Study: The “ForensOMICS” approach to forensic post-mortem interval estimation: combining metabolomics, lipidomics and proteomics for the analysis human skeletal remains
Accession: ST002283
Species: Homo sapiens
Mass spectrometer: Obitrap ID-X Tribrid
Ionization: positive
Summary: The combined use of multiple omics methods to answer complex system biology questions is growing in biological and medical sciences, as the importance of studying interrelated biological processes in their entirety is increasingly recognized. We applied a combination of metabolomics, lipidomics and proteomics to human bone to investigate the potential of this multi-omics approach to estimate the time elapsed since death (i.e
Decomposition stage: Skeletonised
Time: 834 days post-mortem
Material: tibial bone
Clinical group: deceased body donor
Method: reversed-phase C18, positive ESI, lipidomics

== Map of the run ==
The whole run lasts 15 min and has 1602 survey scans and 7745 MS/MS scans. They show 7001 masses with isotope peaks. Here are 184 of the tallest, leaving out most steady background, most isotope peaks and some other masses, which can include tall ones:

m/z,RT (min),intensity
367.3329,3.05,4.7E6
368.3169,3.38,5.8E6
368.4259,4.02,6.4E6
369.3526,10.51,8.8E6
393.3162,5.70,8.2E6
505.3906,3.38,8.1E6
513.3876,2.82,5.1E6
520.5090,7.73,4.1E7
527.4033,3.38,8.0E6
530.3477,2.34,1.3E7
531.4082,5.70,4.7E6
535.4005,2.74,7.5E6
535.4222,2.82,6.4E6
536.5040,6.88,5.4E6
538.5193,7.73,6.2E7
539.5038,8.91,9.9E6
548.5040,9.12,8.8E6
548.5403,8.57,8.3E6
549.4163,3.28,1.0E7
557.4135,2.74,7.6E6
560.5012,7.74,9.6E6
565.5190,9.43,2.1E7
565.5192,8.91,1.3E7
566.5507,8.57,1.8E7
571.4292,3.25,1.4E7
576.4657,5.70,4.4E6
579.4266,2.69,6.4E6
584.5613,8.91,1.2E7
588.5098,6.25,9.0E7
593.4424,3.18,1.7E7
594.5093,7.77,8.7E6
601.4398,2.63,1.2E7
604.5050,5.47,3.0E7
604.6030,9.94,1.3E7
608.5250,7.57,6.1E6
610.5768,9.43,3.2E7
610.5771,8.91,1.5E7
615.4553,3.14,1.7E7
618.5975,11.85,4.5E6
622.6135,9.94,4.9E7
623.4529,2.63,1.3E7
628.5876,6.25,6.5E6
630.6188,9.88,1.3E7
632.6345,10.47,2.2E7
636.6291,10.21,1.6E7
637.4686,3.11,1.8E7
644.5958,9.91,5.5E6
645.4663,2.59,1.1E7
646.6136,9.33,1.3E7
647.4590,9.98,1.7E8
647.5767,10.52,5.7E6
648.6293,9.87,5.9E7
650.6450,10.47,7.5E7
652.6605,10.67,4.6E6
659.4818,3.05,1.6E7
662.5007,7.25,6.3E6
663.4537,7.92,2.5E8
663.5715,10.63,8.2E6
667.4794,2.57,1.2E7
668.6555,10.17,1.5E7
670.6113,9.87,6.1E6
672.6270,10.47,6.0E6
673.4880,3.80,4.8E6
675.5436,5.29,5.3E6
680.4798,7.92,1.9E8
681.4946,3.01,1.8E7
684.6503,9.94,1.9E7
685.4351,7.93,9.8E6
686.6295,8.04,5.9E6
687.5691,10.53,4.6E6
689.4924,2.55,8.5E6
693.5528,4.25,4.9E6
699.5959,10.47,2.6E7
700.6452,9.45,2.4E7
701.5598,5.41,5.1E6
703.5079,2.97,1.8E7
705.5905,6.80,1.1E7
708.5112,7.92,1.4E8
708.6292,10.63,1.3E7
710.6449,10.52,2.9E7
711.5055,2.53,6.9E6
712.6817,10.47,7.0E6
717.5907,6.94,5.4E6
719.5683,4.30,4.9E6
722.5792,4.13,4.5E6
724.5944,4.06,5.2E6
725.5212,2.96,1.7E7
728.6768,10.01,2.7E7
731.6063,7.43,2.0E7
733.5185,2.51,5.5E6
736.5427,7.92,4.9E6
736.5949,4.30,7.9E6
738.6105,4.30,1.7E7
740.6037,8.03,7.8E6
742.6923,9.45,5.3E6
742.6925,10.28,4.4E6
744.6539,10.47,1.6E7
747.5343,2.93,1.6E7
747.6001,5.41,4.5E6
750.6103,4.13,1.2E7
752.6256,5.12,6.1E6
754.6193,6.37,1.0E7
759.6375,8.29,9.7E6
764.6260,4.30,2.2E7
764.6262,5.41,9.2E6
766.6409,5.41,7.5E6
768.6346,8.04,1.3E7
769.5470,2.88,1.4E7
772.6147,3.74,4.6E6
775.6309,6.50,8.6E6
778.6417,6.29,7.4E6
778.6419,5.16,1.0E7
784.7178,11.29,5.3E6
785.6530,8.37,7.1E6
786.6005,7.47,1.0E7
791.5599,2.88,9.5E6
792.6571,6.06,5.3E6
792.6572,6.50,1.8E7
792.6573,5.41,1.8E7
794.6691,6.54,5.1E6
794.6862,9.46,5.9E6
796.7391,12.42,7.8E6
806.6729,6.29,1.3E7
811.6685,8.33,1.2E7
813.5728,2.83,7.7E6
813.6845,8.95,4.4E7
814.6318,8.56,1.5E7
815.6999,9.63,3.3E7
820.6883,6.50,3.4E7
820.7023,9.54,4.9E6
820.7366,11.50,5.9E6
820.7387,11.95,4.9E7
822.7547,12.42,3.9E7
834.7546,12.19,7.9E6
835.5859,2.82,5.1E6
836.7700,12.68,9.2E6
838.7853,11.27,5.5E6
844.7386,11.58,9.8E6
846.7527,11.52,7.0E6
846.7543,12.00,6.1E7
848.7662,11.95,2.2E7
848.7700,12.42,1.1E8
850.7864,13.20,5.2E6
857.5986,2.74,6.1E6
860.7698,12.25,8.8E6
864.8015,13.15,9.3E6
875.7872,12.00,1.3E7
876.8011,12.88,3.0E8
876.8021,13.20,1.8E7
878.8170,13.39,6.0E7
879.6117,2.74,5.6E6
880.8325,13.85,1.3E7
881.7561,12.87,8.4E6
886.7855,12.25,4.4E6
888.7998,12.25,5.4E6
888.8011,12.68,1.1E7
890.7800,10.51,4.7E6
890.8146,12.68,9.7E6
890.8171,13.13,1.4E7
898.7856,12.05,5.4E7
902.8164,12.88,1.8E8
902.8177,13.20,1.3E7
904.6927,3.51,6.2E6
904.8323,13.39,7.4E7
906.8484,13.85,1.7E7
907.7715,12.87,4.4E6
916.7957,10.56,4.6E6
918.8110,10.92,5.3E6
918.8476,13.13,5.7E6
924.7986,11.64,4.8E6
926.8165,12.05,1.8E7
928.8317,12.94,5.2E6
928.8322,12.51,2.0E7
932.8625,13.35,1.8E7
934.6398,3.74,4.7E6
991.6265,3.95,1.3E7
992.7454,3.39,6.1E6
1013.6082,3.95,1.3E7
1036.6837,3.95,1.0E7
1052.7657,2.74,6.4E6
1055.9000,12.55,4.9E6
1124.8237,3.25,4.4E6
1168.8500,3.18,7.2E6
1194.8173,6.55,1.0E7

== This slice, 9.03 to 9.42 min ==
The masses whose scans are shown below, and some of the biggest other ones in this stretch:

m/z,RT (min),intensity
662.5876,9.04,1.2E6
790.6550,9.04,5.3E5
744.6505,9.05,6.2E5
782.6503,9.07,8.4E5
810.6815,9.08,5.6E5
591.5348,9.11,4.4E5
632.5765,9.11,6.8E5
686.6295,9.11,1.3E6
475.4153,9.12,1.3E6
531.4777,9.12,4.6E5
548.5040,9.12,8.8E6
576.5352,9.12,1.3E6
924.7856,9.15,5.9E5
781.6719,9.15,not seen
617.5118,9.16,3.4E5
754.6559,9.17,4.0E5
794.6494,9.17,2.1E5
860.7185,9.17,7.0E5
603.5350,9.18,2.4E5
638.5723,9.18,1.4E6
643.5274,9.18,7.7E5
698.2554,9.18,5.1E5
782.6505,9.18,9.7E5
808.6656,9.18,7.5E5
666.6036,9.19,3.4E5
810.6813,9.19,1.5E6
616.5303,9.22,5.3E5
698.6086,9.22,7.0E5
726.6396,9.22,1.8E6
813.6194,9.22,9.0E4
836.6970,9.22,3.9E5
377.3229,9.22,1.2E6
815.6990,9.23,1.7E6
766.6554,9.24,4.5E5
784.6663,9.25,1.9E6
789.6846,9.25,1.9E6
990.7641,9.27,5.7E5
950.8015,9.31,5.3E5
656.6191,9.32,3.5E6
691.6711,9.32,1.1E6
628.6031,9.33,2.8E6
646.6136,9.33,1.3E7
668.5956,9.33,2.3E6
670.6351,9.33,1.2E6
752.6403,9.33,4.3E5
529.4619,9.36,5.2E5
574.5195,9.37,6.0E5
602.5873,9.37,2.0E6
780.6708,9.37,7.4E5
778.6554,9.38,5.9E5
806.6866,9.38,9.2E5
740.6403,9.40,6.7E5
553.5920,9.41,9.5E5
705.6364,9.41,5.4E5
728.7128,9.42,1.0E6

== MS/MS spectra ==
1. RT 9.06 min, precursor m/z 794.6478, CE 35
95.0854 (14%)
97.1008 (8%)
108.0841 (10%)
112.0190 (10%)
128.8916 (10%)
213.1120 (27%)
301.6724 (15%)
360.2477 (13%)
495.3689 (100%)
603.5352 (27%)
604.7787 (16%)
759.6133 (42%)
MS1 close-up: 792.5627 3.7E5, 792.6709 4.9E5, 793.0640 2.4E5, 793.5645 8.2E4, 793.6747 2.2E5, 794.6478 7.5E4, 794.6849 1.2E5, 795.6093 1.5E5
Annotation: C47H88NO8+; most likely C47H84O8 as [M+NH4]+. No structure assigned. (p = 0.88) Likely class: Glycerolipids. A better scan would help confirm this. The spectrum may be mixed.
Fragment ions: 95.0854: C7H11+; 97.1008: C7H13+; 213.1120: C11H17O4+; 495.3689: C29H51O6+; 603.5352: C39H71O4+; 759.6133: C47H83O7+

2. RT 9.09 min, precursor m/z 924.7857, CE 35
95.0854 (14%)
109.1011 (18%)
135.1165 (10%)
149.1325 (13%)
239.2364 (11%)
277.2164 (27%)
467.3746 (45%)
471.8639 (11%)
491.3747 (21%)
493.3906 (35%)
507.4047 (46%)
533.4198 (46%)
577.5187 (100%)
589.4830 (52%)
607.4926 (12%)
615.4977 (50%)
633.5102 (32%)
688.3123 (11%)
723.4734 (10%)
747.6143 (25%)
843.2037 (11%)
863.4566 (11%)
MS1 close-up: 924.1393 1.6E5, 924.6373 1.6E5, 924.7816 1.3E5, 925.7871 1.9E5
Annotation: Low-mass fragments fit 149.1325 C11H17+, 135.1165 C10H15+, 109.1011 C8H13+, 95.0854 C7H11+. The spectrum may be mixed.

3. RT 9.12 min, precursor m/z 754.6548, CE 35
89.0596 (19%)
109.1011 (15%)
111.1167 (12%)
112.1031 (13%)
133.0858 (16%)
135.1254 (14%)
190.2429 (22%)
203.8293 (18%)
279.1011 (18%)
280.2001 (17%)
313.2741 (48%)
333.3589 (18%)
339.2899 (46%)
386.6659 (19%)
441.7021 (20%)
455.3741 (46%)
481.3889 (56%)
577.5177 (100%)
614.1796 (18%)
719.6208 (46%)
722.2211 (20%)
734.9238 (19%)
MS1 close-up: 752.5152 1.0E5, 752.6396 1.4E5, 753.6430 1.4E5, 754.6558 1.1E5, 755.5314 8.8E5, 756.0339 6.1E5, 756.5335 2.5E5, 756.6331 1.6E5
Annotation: Best ion formula, uncertain: C45H88NO7+. (p = 0.57).
Fragment ions: 109.1011: C8H13+; 111.1167: C8H15+; 313.2741: C19H37O3+; 339.2899: C21H39O3+; 455.3741: C27H51O5+; 481.3889: C29H53O5+; 577.5177: C37H69O4+

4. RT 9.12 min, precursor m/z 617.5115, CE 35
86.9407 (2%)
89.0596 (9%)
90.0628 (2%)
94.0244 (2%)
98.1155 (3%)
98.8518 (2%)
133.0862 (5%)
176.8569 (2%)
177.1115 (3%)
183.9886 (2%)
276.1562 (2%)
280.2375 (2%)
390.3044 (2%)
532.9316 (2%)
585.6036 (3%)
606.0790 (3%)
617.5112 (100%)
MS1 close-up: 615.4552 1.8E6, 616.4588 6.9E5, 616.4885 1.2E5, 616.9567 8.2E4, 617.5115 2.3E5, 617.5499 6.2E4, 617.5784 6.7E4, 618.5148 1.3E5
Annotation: Best ion formula, uncertain: C37H70NaO5+. A better scan would help confirm this.

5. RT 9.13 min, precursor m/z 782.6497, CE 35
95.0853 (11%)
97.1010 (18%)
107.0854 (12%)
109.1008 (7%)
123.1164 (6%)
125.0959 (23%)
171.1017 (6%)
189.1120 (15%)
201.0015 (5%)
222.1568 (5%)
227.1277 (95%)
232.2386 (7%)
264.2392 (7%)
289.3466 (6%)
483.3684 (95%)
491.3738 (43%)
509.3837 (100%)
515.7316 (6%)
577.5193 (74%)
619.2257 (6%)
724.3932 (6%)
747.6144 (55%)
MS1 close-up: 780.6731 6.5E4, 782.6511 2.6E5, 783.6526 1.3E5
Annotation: Best ion formula, uncertain: C46H88NO8+.
Fragment ions: 95.0853: C7H11+; 97.1010: C7H13+; 107.0854: C8H11+; 109.1008: C8H13+; 123.1164: C9H15+; 125.0959: C8H13O+; 171.1017: C9H15O3+; 189.1120: C9H17O4+; 227.1277: C12H19O4+; 483.3684: C28H51O6+; 509.3837: C30H53O6+; 577.5193: C37H69O4+; 747.6144: C46H83O7+

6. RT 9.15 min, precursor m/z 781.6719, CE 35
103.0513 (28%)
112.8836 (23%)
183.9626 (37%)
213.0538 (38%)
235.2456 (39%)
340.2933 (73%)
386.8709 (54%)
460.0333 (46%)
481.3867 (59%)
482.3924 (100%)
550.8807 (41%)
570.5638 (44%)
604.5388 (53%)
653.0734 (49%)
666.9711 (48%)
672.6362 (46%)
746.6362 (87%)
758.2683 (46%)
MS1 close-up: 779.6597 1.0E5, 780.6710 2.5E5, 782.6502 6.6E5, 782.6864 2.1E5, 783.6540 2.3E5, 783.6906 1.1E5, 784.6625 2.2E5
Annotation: Best ion formula, uncertain: C47H90NO7+. What was isolated is the M+1 isotope of that ion.

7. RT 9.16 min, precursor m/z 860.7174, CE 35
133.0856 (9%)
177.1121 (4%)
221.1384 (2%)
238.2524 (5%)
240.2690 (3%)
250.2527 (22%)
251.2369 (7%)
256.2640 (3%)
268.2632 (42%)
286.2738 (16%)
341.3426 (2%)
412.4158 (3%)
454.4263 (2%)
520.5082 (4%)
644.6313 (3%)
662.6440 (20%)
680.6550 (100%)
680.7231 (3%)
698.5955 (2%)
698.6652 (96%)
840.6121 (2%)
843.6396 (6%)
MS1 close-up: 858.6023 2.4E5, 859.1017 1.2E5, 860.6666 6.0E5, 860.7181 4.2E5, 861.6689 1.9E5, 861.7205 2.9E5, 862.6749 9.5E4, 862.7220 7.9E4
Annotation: C49H98NO10+; most likely C49H97NO10 as [M+H]+. No structure assigned. (p = 0.94).
Fragment ions: 238.2524: C16H32N+; 250.2527: C17H32N+; 251.2369: C17H31O+; 268.2632: C17H34NO+; 286.2738: C17H36NO2+; 662.6440: C43H84NO3+; 680.6550: C43H86NO4+; 698.6652: C43H88NO5+

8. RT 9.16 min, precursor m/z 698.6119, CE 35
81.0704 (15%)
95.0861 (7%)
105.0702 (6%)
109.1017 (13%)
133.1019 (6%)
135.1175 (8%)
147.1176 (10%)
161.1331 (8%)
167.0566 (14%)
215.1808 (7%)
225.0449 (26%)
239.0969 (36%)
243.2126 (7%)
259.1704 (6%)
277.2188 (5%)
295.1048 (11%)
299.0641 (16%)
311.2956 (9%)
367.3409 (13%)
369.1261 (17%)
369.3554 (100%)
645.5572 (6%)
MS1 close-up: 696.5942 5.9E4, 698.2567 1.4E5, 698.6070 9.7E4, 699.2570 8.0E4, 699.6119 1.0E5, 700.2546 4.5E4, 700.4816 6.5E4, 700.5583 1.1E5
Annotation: Best ion formula, uncertain: C45H80NO4+. A better scan would help confirm this. Some main peaks are unassigned, so the spectrum may be mixed. The spectrum may be mixed.

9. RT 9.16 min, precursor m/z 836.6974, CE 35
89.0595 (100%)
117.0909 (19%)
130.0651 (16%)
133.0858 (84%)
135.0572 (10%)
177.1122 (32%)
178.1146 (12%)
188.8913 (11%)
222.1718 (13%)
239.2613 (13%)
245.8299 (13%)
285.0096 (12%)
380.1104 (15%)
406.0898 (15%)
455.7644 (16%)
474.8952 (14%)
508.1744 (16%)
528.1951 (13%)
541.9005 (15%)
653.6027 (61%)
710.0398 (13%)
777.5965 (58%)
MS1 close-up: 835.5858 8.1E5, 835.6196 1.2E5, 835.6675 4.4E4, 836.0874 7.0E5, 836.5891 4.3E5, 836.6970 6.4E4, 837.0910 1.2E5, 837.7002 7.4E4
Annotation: Low-mass fragments fit 130.0651 C9H8N+, 117.0909 C6H13O2+, 89.0595 C4H9O2+. Possible markers: 130.0651 (indole methylene), 89.0595 (polyethylene glycol unit). The spectrum may be mixed.

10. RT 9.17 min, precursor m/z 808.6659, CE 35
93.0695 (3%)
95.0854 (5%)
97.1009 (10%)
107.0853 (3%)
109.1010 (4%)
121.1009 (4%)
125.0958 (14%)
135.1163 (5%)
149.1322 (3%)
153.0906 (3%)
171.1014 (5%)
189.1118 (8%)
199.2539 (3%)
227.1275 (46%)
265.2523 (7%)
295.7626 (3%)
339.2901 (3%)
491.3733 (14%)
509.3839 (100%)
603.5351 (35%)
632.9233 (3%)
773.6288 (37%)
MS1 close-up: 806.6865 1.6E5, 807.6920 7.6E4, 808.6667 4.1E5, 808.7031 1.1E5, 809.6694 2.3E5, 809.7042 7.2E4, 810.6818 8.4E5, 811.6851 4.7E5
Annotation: Best ion formula, uncertain: C48H90NO8+.
Fragment ions: 95.0854: C7H11+; 97.1009: C7H13+; 109.1010: C8H13+; 121.1009: C9H13+; 125.0958: C8H13O+; 135.1163: C10H15+; 171.1014: C9H15O3+; 189.1118: C9H17O4+; 227.1275: C12H19O4+; 265.2523: C18H33O+; 491.3733: C30H51O5+; 509.3839: C30H53O6+; 603.5351: C39H71O4+; 773.6288: C48H85O7+

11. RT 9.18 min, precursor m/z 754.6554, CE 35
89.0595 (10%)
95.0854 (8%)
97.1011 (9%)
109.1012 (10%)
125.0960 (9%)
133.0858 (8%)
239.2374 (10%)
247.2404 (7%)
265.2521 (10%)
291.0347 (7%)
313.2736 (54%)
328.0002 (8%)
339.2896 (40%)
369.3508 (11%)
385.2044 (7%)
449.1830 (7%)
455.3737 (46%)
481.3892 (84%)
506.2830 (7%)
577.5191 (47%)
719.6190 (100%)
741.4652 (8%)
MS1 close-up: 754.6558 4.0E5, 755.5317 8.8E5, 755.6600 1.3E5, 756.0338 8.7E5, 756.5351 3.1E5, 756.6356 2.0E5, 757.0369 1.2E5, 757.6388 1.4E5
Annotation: Best ion formula, uncertain: C45H88NO7+.
Fragment ions: 95.0854: C7H11+; 97.1011: C7H13+; 109.1012: C8H13+; 125.0960: C8H13O+; 239.2374: C16H31O+; 265.2521: C18H33O+; 313.2736: C19H37O3+; 339.2896: C21H39O3+; 369.3508: C27H45+; 455.3737: C27H51O5+; 481.3892: C29H53O5+; 577.5191: C37H69O4+; 719.6190: C45H83O6+

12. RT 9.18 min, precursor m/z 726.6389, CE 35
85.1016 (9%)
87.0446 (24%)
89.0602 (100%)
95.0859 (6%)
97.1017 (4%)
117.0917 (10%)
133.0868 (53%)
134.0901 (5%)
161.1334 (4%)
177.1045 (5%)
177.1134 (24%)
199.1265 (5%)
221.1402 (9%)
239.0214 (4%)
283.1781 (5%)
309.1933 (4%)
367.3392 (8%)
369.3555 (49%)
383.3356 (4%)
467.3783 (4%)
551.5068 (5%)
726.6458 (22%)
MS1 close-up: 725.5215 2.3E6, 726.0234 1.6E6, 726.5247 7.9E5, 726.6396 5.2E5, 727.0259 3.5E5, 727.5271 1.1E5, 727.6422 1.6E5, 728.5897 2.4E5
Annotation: Low-mass fragments fit 95.0859 C7H11+, 89.0602 C4H9O2+, 87.0446 C4H7O2+, 85.1016 C6H13+. Possible markers: 89.0602 (polyethylene glycol unit). The spectrum may be mixed.

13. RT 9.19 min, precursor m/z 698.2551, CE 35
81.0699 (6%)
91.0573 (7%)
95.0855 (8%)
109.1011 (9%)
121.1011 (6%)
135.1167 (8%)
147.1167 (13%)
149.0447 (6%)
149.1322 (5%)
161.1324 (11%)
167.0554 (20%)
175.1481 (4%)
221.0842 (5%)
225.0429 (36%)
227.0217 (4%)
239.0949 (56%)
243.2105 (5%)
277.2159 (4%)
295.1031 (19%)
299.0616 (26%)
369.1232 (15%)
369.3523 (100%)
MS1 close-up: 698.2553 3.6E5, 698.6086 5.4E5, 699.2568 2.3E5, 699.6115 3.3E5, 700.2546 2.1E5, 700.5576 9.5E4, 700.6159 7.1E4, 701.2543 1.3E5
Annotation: Low-mass fragments fit 161.1324 C12H17+, 149.1322 C11H17+, 147.1167 C11H15+, 135.1167 C10H15+, 121.1011 C9H13+, 109.1011 C8H13+, 95.0855 C7H11+, 81.0699 C6H9+. The spectrum may be mixed.

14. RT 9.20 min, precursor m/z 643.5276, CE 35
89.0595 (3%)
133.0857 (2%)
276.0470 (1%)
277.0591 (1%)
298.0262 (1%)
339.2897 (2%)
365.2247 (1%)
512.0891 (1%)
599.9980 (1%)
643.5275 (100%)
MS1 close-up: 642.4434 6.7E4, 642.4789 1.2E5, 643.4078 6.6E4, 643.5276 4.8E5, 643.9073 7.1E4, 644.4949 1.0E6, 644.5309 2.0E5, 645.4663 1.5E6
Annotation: Ion formula C39H72NaO5+; adduct and structure open. Another ion of the same compound would help confirm this.

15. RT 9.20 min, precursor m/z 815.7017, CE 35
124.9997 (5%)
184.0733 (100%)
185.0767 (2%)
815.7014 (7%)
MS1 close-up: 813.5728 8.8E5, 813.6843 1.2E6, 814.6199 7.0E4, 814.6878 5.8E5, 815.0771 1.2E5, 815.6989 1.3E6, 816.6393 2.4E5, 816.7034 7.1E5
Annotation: C47H96N2O6P+; most likely C47H95N2O6P as [M+H]+. No structure assigned. (p = 0.85). Likely class: Sphingolipids.
Fragment ions: 124.9997: C2H6O4P+; 184.0733: C5H15NO4P+; 815.7014: precursor

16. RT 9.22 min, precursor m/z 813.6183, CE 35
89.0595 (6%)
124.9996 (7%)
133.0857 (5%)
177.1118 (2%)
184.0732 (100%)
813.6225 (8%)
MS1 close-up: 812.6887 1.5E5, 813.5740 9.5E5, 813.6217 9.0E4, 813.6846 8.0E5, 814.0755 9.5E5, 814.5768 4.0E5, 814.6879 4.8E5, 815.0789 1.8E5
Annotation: Low-mass fragments fit 89.0595 C4H9O2+. The spectrum may be mixed.

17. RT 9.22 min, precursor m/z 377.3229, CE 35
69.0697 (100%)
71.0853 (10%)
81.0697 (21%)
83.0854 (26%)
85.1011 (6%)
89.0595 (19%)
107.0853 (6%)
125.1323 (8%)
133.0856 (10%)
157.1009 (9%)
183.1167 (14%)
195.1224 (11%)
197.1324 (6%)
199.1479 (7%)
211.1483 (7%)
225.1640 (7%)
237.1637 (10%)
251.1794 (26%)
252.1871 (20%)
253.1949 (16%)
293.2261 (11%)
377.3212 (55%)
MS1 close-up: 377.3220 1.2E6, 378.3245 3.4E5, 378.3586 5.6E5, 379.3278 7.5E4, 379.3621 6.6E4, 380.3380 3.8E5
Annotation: Low-mass fragments fit 157.1009 C12H13+, 125.1323 C9H17+, 107.0853 C8H11+, 89.0595 C4H9O2+, 85.1011 C6H13+, 83.0854 C6H11+, 81.0697 C6H9+, 71.0853 C5H11+, 69.0697 C5H9+. Possible markers: 89.0595 (polyethylene glycol unit).

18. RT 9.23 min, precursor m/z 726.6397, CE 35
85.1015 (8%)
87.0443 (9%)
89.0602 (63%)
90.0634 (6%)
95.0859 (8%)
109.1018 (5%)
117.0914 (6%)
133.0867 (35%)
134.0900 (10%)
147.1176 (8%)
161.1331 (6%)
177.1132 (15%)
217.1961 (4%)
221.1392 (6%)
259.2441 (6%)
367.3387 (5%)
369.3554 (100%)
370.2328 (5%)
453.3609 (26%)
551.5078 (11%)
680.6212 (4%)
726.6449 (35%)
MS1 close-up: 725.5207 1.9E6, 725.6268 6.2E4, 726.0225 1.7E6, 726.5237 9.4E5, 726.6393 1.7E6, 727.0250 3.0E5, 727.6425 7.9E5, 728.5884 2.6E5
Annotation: Low-mass fragments fit 117.0914 C6H13O2+, 95.0859 C7H11+, 89.0602 C4H9O2+, 87.0443 C4H7O2+, 85.1015 C6H13+. Possible markers: 89.0602 (polyethylene glycol unit). The spectrum may be mixed.

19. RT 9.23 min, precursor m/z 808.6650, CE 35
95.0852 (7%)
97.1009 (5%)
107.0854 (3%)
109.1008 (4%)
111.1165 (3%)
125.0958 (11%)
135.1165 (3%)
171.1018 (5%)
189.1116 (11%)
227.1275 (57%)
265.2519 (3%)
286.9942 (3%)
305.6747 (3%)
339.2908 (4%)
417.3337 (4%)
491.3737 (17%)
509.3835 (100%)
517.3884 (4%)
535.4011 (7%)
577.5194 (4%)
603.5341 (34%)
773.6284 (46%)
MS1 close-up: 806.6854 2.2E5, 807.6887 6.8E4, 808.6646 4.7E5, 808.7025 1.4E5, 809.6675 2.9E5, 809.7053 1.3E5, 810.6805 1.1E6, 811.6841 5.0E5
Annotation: Best ion formula, uncertain: C48H90NO8+.
Fragment ions: 95.0852: C7H11+; 97.1009: C7H13+; 125.0958: C8H13O+; 171.1018: C9H15O3+; 189.1116: C9H17O4+; 227.1275: C12H19O4+; 491.3737: C30H51O5+; 509.3835: C30H53O6+; 603.5341: C39H71O4+; 773.6284: C48H85O7+

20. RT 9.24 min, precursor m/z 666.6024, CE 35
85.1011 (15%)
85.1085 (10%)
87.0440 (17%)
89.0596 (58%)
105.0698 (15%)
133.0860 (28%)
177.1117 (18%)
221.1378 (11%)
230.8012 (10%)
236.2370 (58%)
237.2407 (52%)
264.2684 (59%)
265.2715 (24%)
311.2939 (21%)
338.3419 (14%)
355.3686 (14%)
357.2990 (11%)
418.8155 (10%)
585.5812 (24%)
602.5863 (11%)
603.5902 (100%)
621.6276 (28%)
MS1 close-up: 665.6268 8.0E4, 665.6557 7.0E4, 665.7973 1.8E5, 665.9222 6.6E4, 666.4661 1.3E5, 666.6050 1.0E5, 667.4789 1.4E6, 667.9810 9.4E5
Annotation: Ion formula C41H80NO5+; adduct and structure open. (p = 0.98) Likely class: Glycerolipids. A better scan would help confirm this. The spectrum may be mixed.
Fragment ions: 85.1011: C6H13+; 87.0440: C4H7O2+; 105.0698: C8H9+; 236.2370: C16H30N+; 264.2684: C18H34N+; 311.2939: C20H39O2+; 338.3419: C22H44NO+; 357.2990: C21H41O4+; 585.5812: C37H77O4+; 602.5863: C40H76NO2+

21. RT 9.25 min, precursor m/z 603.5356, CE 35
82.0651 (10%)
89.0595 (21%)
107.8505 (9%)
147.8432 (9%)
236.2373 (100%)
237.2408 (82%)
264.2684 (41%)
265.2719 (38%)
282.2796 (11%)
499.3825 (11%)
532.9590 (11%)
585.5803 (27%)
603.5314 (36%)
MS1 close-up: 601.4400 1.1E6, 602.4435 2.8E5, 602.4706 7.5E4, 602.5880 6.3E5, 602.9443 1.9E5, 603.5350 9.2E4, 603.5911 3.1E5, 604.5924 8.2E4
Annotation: Comes out with scan 10, which has this ion among its fragments, so it may be a piece broken off in the ion source. Without that clue: Ion formula C39H71O4+; adduct and structure open. A better scan would help confirm this. Some main peaks are unassigned, so the spectrum may be mixed. The spectrum may be mixed.

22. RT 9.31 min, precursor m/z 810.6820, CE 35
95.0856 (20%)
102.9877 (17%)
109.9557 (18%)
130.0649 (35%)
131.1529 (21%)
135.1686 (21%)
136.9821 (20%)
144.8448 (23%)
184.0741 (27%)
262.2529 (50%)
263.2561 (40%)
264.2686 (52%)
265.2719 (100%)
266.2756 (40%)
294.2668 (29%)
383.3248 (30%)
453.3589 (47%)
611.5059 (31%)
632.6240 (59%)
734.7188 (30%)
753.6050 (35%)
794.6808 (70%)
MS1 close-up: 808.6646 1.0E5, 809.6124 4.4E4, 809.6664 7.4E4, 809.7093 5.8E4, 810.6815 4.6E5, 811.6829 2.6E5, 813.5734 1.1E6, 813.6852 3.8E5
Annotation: hexosylceramide; HexCer 42:2;O2; C48H91NO8; [M+H]+. Sum composition; the individual chains are not resolved.
Fragment ions: 95.0856: C7H11+; 130.0649: C9H8N+; 262.2529: C18H32N+; 264.2686: C18H34N+; 632.6240: C46H80+•

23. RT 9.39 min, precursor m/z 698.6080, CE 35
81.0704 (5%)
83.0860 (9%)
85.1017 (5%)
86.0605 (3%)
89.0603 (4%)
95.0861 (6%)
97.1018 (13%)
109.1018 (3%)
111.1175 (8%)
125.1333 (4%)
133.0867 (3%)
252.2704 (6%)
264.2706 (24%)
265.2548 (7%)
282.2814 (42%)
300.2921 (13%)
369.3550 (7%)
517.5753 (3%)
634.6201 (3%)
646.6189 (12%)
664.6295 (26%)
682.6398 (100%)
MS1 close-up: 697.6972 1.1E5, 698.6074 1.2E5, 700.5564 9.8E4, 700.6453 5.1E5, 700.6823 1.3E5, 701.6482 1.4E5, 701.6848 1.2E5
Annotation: Ion formula C45H80NO4+; adduct and structure open. A better scan would help confirm this. Some main peaks are unassigned, so the spectrum may be mixed.

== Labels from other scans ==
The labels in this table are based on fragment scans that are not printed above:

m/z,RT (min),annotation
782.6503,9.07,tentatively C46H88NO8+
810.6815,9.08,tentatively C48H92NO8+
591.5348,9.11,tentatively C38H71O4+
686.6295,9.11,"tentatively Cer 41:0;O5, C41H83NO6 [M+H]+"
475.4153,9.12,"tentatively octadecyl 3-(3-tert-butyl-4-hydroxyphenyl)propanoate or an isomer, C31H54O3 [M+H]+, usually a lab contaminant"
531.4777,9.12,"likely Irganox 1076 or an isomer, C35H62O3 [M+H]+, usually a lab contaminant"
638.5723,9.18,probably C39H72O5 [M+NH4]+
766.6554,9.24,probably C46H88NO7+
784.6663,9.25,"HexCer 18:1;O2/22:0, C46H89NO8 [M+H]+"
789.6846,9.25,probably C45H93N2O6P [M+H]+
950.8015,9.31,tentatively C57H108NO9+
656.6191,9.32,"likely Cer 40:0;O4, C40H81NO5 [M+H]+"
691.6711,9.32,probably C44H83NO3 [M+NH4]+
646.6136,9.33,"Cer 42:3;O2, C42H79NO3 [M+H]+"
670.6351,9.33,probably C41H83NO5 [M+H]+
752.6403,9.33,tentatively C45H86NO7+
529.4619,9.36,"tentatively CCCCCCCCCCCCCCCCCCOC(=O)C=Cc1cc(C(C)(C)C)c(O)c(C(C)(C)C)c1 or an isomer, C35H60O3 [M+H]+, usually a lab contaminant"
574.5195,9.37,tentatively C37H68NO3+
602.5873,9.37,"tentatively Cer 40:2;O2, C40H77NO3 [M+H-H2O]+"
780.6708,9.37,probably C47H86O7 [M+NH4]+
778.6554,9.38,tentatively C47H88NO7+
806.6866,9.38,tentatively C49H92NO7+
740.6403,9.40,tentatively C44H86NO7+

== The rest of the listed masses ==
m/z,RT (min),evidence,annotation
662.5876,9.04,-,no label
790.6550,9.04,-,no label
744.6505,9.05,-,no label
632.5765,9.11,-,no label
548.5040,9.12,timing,"probably [M+NH4]+ of the molecule that gives 531.4777 (likely Irganox 1076 or an isomer), usually a lab contaminant"
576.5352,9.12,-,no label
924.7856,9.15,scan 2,no label
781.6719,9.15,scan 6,"perhaps an isotope peak of C47H90NO7+ (not in the survey scan, so doubtful)"
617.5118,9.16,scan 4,tentatively C37H70NaO5+
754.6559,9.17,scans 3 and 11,tentatively C45H88NO7+
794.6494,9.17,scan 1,probably C47H84O8 [M+NH4]+ (the spectrum may be mixed)
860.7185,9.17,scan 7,probably C49H97NO10 [M+H]+
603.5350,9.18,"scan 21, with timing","C39H71O4+, probably an in-source fragment of the molecule that gives 808.6656 (tentatively C48H90NO8+)"
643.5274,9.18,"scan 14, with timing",probably [M+Na]+ of the molecule that gives 638.5723 (C39H72O5)
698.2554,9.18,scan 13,no label
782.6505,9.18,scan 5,tentatively C46H88NO8+
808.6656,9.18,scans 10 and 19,tentatively C48H90NO8+
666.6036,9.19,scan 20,probably C41H80NO5+ (the spectrum may be mixed)
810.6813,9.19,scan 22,"HexCer 42:2;O2, C48H91NO8 [M+H]+"
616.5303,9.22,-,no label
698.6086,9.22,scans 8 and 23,tentatively C45H80NO4+ (the spectrum may be mixed)
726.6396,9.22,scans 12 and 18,no label
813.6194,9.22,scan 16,no label
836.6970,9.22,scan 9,no label
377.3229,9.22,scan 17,no label
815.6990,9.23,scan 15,probably C47H95N2O6P [M+H]+
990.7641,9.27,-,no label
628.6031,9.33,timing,probably [M+H-H2O]+ of the molecule that gives 646.6136 (Cer 42:3;O2)
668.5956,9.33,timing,probably [M+Na]+ of the molecule that gives 646.6136 (Cer 42:3;O2)
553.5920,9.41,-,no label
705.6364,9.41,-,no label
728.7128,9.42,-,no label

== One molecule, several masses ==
- At 9.12 min, 2 masses probably come from one molecule, likely Irganox 1076 or an isomer (C35H62O3), usually a lab contaminant: 531.4777 [M+H]+ and 548.5040 [M+NH4]+.
- At 9.18 min, 2 masses probably come from one molecule, C39H72O5: 638.5723 [M+NH4]+ and 643.5274 [M+Na]+.
- At 9.33 min, 3 masses probably come from one molecule, Cer 42:3;O2 (C42H79NO3): 646.6136 [M+H]+, 668.5956 [M+Na]+ and 628.6031 [M+H-H2O]+.